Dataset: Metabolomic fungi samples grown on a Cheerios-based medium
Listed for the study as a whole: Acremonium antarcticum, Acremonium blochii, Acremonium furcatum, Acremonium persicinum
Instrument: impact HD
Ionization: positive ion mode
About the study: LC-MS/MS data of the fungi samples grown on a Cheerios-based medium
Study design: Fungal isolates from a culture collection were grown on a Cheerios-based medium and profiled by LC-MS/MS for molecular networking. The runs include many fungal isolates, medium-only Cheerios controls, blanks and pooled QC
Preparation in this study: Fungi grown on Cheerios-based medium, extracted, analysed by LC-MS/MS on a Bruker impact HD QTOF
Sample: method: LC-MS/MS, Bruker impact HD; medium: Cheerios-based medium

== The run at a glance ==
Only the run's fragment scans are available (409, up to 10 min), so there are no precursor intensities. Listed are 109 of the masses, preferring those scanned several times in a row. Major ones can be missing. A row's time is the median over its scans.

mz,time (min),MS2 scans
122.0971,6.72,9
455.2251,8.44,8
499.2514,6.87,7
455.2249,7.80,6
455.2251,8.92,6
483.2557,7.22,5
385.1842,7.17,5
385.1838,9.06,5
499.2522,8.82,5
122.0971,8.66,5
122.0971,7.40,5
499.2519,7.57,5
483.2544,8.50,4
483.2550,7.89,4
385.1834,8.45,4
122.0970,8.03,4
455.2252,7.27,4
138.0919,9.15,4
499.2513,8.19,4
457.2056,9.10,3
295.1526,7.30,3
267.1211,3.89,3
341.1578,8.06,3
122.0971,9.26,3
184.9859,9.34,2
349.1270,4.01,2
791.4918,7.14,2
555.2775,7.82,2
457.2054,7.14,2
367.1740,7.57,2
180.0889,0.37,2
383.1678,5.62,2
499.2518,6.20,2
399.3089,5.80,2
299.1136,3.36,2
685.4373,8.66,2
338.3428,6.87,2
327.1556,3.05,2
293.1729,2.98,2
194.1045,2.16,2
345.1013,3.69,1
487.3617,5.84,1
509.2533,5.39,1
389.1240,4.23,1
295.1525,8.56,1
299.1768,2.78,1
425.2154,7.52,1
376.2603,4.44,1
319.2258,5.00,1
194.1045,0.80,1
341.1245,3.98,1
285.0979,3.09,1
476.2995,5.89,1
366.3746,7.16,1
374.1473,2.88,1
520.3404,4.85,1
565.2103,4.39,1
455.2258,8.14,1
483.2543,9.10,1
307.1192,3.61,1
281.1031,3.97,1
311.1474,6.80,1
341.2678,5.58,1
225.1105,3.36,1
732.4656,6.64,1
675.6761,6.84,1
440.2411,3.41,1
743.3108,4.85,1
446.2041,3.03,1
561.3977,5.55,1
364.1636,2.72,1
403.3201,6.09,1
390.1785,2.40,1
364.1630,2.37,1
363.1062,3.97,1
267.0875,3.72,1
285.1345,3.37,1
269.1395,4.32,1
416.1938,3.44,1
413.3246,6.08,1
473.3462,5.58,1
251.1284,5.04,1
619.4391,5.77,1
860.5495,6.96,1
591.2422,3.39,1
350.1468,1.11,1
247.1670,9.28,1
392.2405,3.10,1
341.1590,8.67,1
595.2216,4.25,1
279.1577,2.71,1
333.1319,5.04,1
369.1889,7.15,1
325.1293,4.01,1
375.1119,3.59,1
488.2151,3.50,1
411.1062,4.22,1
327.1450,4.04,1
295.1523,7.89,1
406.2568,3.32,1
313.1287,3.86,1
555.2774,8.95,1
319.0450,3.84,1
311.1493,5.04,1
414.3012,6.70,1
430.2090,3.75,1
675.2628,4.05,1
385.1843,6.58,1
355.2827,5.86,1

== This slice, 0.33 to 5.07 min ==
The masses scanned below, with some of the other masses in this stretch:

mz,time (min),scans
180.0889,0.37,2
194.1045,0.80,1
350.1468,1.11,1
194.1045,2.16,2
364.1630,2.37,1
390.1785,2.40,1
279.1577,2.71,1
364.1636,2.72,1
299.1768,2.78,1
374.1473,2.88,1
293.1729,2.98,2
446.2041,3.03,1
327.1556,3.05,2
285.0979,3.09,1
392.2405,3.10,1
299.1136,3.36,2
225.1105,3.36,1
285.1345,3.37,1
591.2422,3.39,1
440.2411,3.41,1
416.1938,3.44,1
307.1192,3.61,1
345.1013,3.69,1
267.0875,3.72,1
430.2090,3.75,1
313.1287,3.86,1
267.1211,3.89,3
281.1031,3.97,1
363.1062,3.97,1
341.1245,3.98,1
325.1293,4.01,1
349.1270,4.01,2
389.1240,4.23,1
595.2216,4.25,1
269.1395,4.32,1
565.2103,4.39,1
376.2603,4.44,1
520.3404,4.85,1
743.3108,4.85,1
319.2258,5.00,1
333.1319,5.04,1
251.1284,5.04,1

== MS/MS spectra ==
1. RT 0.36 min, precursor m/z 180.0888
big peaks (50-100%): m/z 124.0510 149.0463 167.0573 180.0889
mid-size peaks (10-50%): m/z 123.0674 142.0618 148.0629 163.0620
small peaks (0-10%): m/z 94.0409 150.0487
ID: Likely formula C7H9N5O ([M+H]+, ion C7H10N5O+). Class: Imidazopyrimidines.
Peak assignments: m/z 180.0889 C7H10N5O+ precursor; m/z 163.0620 C7H7N4O+; m/z 149.0463 C6H5N4O+; m/z 124.0510 C5H6N3O+
Chance of each structure for C7H9N5O [M+H]+: 10% 2-imino-1,3-dimethyl-7H-purin-6-one, Cn1c(=O)c2[nH]cnc2n(C)c1=N; 3% 1-methyl-2-(methylamino)-7H-purin-6-one, CNc1nc2nc[nH]c2c(=O)n1C; 87% not listed

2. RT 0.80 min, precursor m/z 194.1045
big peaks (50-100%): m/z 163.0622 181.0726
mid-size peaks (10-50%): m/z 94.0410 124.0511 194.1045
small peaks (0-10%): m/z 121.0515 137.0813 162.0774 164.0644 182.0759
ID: Likely formula C8H11N5O ([M+H]+, ion C8H12N5O+). Class: Imidazopyrimidines.
Peak assignments: m/z 194.1045 C8H12N5O+ precursor; m/z 163.0622 C7H7N4O+; m/z 124.0511 C5H6N3O+
Chance of each structure for C8H11N5O [M+H]+: 9% 2-methoxy-N,3-dimethyl-7H-purin-6-imine, CN=c1nc(OC)n(C)c2nc[nH]c12; 7% 6-methoxy-N,9-dimethylpurin-2-amine, CNc1nc(OC)c2ncn(C)c2n1; 4% CNc1nc(OC)c2c(ncn2C)n1 (in silico); 80% not listed

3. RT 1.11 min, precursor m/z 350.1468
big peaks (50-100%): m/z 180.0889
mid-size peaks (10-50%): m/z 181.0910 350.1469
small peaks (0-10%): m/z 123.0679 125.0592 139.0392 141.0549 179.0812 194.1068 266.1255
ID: Ranked ion formulas (unconfirmed): C13H25N3O6P+, score 0.15.

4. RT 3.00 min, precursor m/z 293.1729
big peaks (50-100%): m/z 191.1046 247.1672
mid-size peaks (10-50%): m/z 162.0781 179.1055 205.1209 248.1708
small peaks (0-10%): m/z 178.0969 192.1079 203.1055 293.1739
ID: Tentative composition C15H26NaO4+. This ion alone may not settle the call.
Peak assignments: m/z 293.1739 C15H26NaO4+ precursor; m/z 247.1672 C14H24NaO2+; m/z 179.1055 C11H15O2+

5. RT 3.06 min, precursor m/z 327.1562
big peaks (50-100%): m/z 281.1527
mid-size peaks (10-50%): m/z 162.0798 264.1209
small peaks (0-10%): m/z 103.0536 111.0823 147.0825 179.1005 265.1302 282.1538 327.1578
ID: Tentative composition C20H23O4+.
Peak assignments: m/z 327.1578 C20H23O4+ precursor; m/z 281.1527 C19H21O2+; m/z 103.0536 C8H7+

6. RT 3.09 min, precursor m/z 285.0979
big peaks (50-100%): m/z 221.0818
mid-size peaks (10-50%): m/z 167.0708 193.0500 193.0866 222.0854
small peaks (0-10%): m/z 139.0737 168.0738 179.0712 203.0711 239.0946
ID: Tentative composition C13H17O7+.
Peak assignments: m/z 221.0818 C12H13O4+; m/z 193.0866 C11H13O3+; m/z 193.0500 C10H9O4+; m/z 167.0708 C9H11O3+

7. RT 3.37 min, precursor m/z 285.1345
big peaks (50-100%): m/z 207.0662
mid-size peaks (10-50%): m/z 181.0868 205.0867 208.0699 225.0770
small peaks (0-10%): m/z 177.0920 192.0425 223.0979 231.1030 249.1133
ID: Likely formula C14H20O6 ([M+H]+, ion C14H21O6+).
Peak assignments: m/z 249.1133 C14H17O4+; m/z 225.0770 C11H13O5+; m/z 207.0662 C11H11O4+; m/z 205.0867 C12H13O3+; m/z 181.0868 C10H13O3+
Chance of each structure for C14H20O6 [M+H]+: 13% COc1cc(OC)c(C(=O)CC(C)O)c(O)c1CCO (in silico); 87% not listed

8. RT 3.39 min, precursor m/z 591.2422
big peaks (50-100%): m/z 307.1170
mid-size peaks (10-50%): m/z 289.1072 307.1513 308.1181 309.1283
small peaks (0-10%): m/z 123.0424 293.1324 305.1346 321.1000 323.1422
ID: Elutes with scan 7, and together they fit one molecule, C14H20O6, as [M+H]+ there and [2M+Na]+ here. That would make the ion C28H40NaO12+.
Peak assignments: m/z 321.1000 C9H21O12+; m/z 305.1346 C15H22NaO5+; m/z 293.1324 C23H17+; m/z 289.1072 C16H17O5+

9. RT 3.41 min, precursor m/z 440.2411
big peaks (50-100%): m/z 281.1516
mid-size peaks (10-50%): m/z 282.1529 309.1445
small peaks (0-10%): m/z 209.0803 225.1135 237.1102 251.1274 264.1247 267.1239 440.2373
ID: Likely formula C22H29N7O3 ([M+H]+, ion C22H30N7O3+).
Peak assignments: m/z 440.2373 C22H30N7O3+ precursor; m/z 309.1445 C16H17N6O+; m/z 267.1239 C15H15N4O+; m/z 264.1247 C15H14N5+; m/z 251.1274 C15H15N4+; m/z 225.1135 C13H13N4+
Chance of each structure for C22H29N7O3 [M+H]+: 13% CCC(C)C(NC(=O)c1cc(N2CCN(C)CC2)ccc1-n1cnc(C#N)c1N)C(=O)O (in silico); 87% not listed

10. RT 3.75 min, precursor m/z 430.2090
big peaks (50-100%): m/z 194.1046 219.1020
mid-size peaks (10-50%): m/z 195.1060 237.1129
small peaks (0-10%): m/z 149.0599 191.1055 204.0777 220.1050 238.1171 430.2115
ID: Unknown.

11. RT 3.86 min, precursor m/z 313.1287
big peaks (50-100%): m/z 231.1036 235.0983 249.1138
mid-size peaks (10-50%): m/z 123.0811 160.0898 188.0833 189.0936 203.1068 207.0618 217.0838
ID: Likely formula C15H20O7 ([M+H]+, ion C15H21O7+).

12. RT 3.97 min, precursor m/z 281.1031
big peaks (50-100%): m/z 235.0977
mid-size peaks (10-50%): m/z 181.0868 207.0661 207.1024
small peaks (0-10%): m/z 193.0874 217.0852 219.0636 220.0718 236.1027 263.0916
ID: Tentative composition C14H17O6+.
Peak assignments: m/z 263.0916 C14H15O5+; m/z 235.0977 C13H15O4+; m/z 219.0636 C12H11O4+; m/z 217.0852 C13H13O3+; m/z 207.1024 C12H15O3+; m/z 207.0661 C11H11O4+; m/z 181.0868 C10H13O3+

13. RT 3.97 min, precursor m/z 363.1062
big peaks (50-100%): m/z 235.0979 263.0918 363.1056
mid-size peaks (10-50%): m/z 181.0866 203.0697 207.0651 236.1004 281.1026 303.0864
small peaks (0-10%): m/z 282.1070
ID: Likely methyl asterrate, COC(=O)c1cc(O)cc(OC)c1Oc1cc(C)cc(O)c1C(=O)OC or a close isomer (C18H18O8, [M+H]+). Class: Benzene and substituted derivatives. A better scan would help confirm this.
Peak assignments: m/z 363.1056 C18H19O8+ precursor; m/z 303.0864 C16H15O6+; m/z 281.1026 C14H17O6+; m/z 263.0918 C14H15O5+; m/z 235.0979 C13H15O4+; m/z 207.0651 C11H11O4+; m/z 203.0697 C12H11O3+; m/z 181.0866 C10H13O3+
Chance of each structure for C18H18O8 [M+H]+: 22% methyl asterrate, COC(=O)c1cc(O)cc(OC)c1Oc1cc(C)cc(O)c1C(=O)OC; 4% COC(=O)c1cc(O)c(C)cc1Oc1c(OC)cc(O)cc1C(=O)OC; 3% COC(=O)c1ccc(OC)c(O)c1-c1c(C(=O)OC)ccc(OC)c1O; 71% not listed

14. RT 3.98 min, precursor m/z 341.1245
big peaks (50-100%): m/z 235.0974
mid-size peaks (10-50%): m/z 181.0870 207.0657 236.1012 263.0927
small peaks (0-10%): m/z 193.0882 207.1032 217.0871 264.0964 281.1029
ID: Ranked ion formulas (unconfirmed): C17H17N4O4+, score 0.42.

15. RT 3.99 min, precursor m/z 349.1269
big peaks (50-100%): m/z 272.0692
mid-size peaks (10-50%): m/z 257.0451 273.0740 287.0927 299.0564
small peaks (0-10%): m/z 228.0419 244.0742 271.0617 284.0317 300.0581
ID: Likely formula C18H20O7 ([M+H]+, ion C18H21O7+). Class: Benzene and substituted derivatives.
Peak assignments: m/z 287.0927 C16H15O5+; m/z 271.0617 C15H11O5+

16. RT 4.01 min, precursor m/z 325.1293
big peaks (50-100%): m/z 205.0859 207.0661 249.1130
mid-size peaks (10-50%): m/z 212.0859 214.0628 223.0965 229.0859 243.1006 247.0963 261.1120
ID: Tentative composition C16H21O7+.
Peak assignments: m/z 261.1120 C15H17O4+; m/z 249.1130 C14H17O4+; m/z 247.0963 C14H15O4+; m/z 243.1006 C15H15O3+; m/z 229.0859 C14H13O3+; m/z 223.0965 C12H15O4+; m/z 207.0661 C11H11O4+; m/z 205.0859 C12H13O3+

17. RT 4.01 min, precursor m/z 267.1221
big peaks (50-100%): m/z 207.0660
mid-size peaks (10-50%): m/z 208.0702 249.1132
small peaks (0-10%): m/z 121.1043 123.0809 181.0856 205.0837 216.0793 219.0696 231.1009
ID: Likely formula C14H18O5 ([M+H]+, ion C14H19O5+).
Peak assignments: m/z 249.1132 C14H17O4+; m/z 231.1009 C14H15O3+; m/z 207.0660 C11H11O4+; m/z 181.0856 C10H13O3+

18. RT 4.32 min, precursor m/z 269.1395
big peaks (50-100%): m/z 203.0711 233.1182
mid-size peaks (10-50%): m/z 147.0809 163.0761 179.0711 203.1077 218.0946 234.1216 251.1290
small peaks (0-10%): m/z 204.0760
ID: Level 3: related to the [M+H]+ ion of Phomalone, CCCC(=O)c1c(OC)cc(O)c(CCO)c1O, with +CH2 (+14.0157 Da). (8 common, 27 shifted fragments) So [M+H]+ of C14H20O5. Probably one more CH2 (methylated form or homolog); the site is not known. The formula is firmer than the structure.
Peak assignments: m/z 251.1290 C14H19O4+; m/z 233.1182 C14H17O3+; m/z 203.0711 C12H11O3+; m/z 163.0761 C10H11O2+; m/z 147.0809 C10H11O+

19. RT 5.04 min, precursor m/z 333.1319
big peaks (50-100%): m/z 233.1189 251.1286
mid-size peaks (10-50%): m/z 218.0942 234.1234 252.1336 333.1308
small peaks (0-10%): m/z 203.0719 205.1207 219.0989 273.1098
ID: The ion is C16H22NaO6+. This ion alone may not settle the call.

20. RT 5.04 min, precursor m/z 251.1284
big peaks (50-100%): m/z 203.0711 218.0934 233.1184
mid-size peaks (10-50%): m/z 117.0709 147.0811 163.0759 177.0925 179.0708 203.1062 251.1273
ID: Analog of 1-(3-ethyl-2,4-dihydroxy-6-methoxyphenyl)butan-1-one (CCCC(=O)c1c(OC)cc(O)c(CC)c1O); mass difference +12.0000, +C. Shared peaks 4, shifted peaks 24. Ion C14H19O4+, neutral C14H18O4. The link is tentative.
Peak assignments: m/z 251.1273 C14H19O4+ precursor; m/z 233.1184 C14H17O3+; m/z 203.0711 C12H11O3+; m/z 163.0759 C10H11O2+; m/z 147.0811 C10H11O+; m/z 117.0709 C9H9+

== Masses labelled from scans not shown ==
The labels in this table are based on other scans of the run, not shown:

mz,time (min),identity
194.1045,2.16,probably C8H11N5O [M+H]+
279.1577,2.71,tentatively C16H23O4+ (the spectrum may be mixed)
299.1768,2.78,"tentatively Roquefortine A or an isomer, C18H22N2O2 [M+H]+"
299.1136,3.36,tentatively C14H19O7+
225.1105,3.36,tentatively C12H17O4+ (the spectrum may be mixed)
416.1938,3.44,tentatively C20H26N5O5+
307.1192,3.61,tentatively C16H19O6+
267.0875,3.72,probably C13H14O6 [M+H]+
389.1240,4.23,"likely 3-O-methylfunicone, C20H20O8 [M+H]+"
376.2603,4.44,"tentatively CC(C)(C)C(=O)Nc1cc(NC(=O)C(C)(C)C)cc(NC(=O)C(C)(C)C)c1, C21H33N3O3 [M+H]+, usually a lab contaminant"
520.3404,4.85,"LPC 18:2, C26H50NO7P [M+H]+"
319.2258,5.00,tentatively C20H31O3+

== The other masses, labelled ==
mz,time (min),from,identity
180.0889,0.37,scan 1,probably C7H9N5O [M+H]+
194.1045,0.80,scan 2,probably C8H11N5O [M+H]+
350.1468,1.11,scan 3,unlabelled
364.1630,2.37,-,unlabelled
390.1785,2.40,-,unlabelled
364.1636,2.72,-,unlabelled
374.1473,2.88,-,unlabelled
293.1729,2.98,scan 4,tentatively C15H26NaO4+
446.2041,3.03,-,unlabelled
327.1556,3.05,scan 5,tentatively C20H23O4+
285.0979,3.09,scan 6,tentatively C13H17O7+
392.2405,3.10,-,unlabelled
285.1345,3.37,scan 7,probably C14H20O6 [M+H]+
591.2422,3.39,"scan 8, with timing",probably [2M+Na]+ of the molecule that gives 285.1345 (C14H20O6)
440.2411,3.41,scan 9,probably C22H29N7O3 [M+H]+
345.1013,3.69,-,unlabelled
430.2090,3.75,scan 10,unlabelled
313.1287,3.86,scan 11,probably C15H20O7 [M+H]+
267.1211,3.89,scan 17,probably C14H18O5 [M+H]+
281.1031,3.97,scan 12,tentatively C14H17O6+
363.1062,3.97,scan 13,"likely methyl asterrate or an isomer, C18H18O8 [M+H]+"
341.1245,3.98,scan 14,unlabelled
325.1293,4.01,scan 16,tentatively C16H21O7+
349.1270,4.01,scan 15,probably C18H20O7 [M+H]+
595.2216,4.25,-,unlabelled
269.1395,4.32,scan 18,probably C14H20O5 [M+H]+
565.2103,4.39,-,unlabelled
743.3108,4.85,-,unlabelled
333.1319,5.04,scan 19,probably C16H22NaO6+
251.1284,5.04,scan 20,C14H19O4+

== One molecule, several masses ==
- At 3.37 min, 2 masses probably come from one molecule, C14H20O6: 285.1345 [M+H]+ and 591.2422 [2M+Na]+.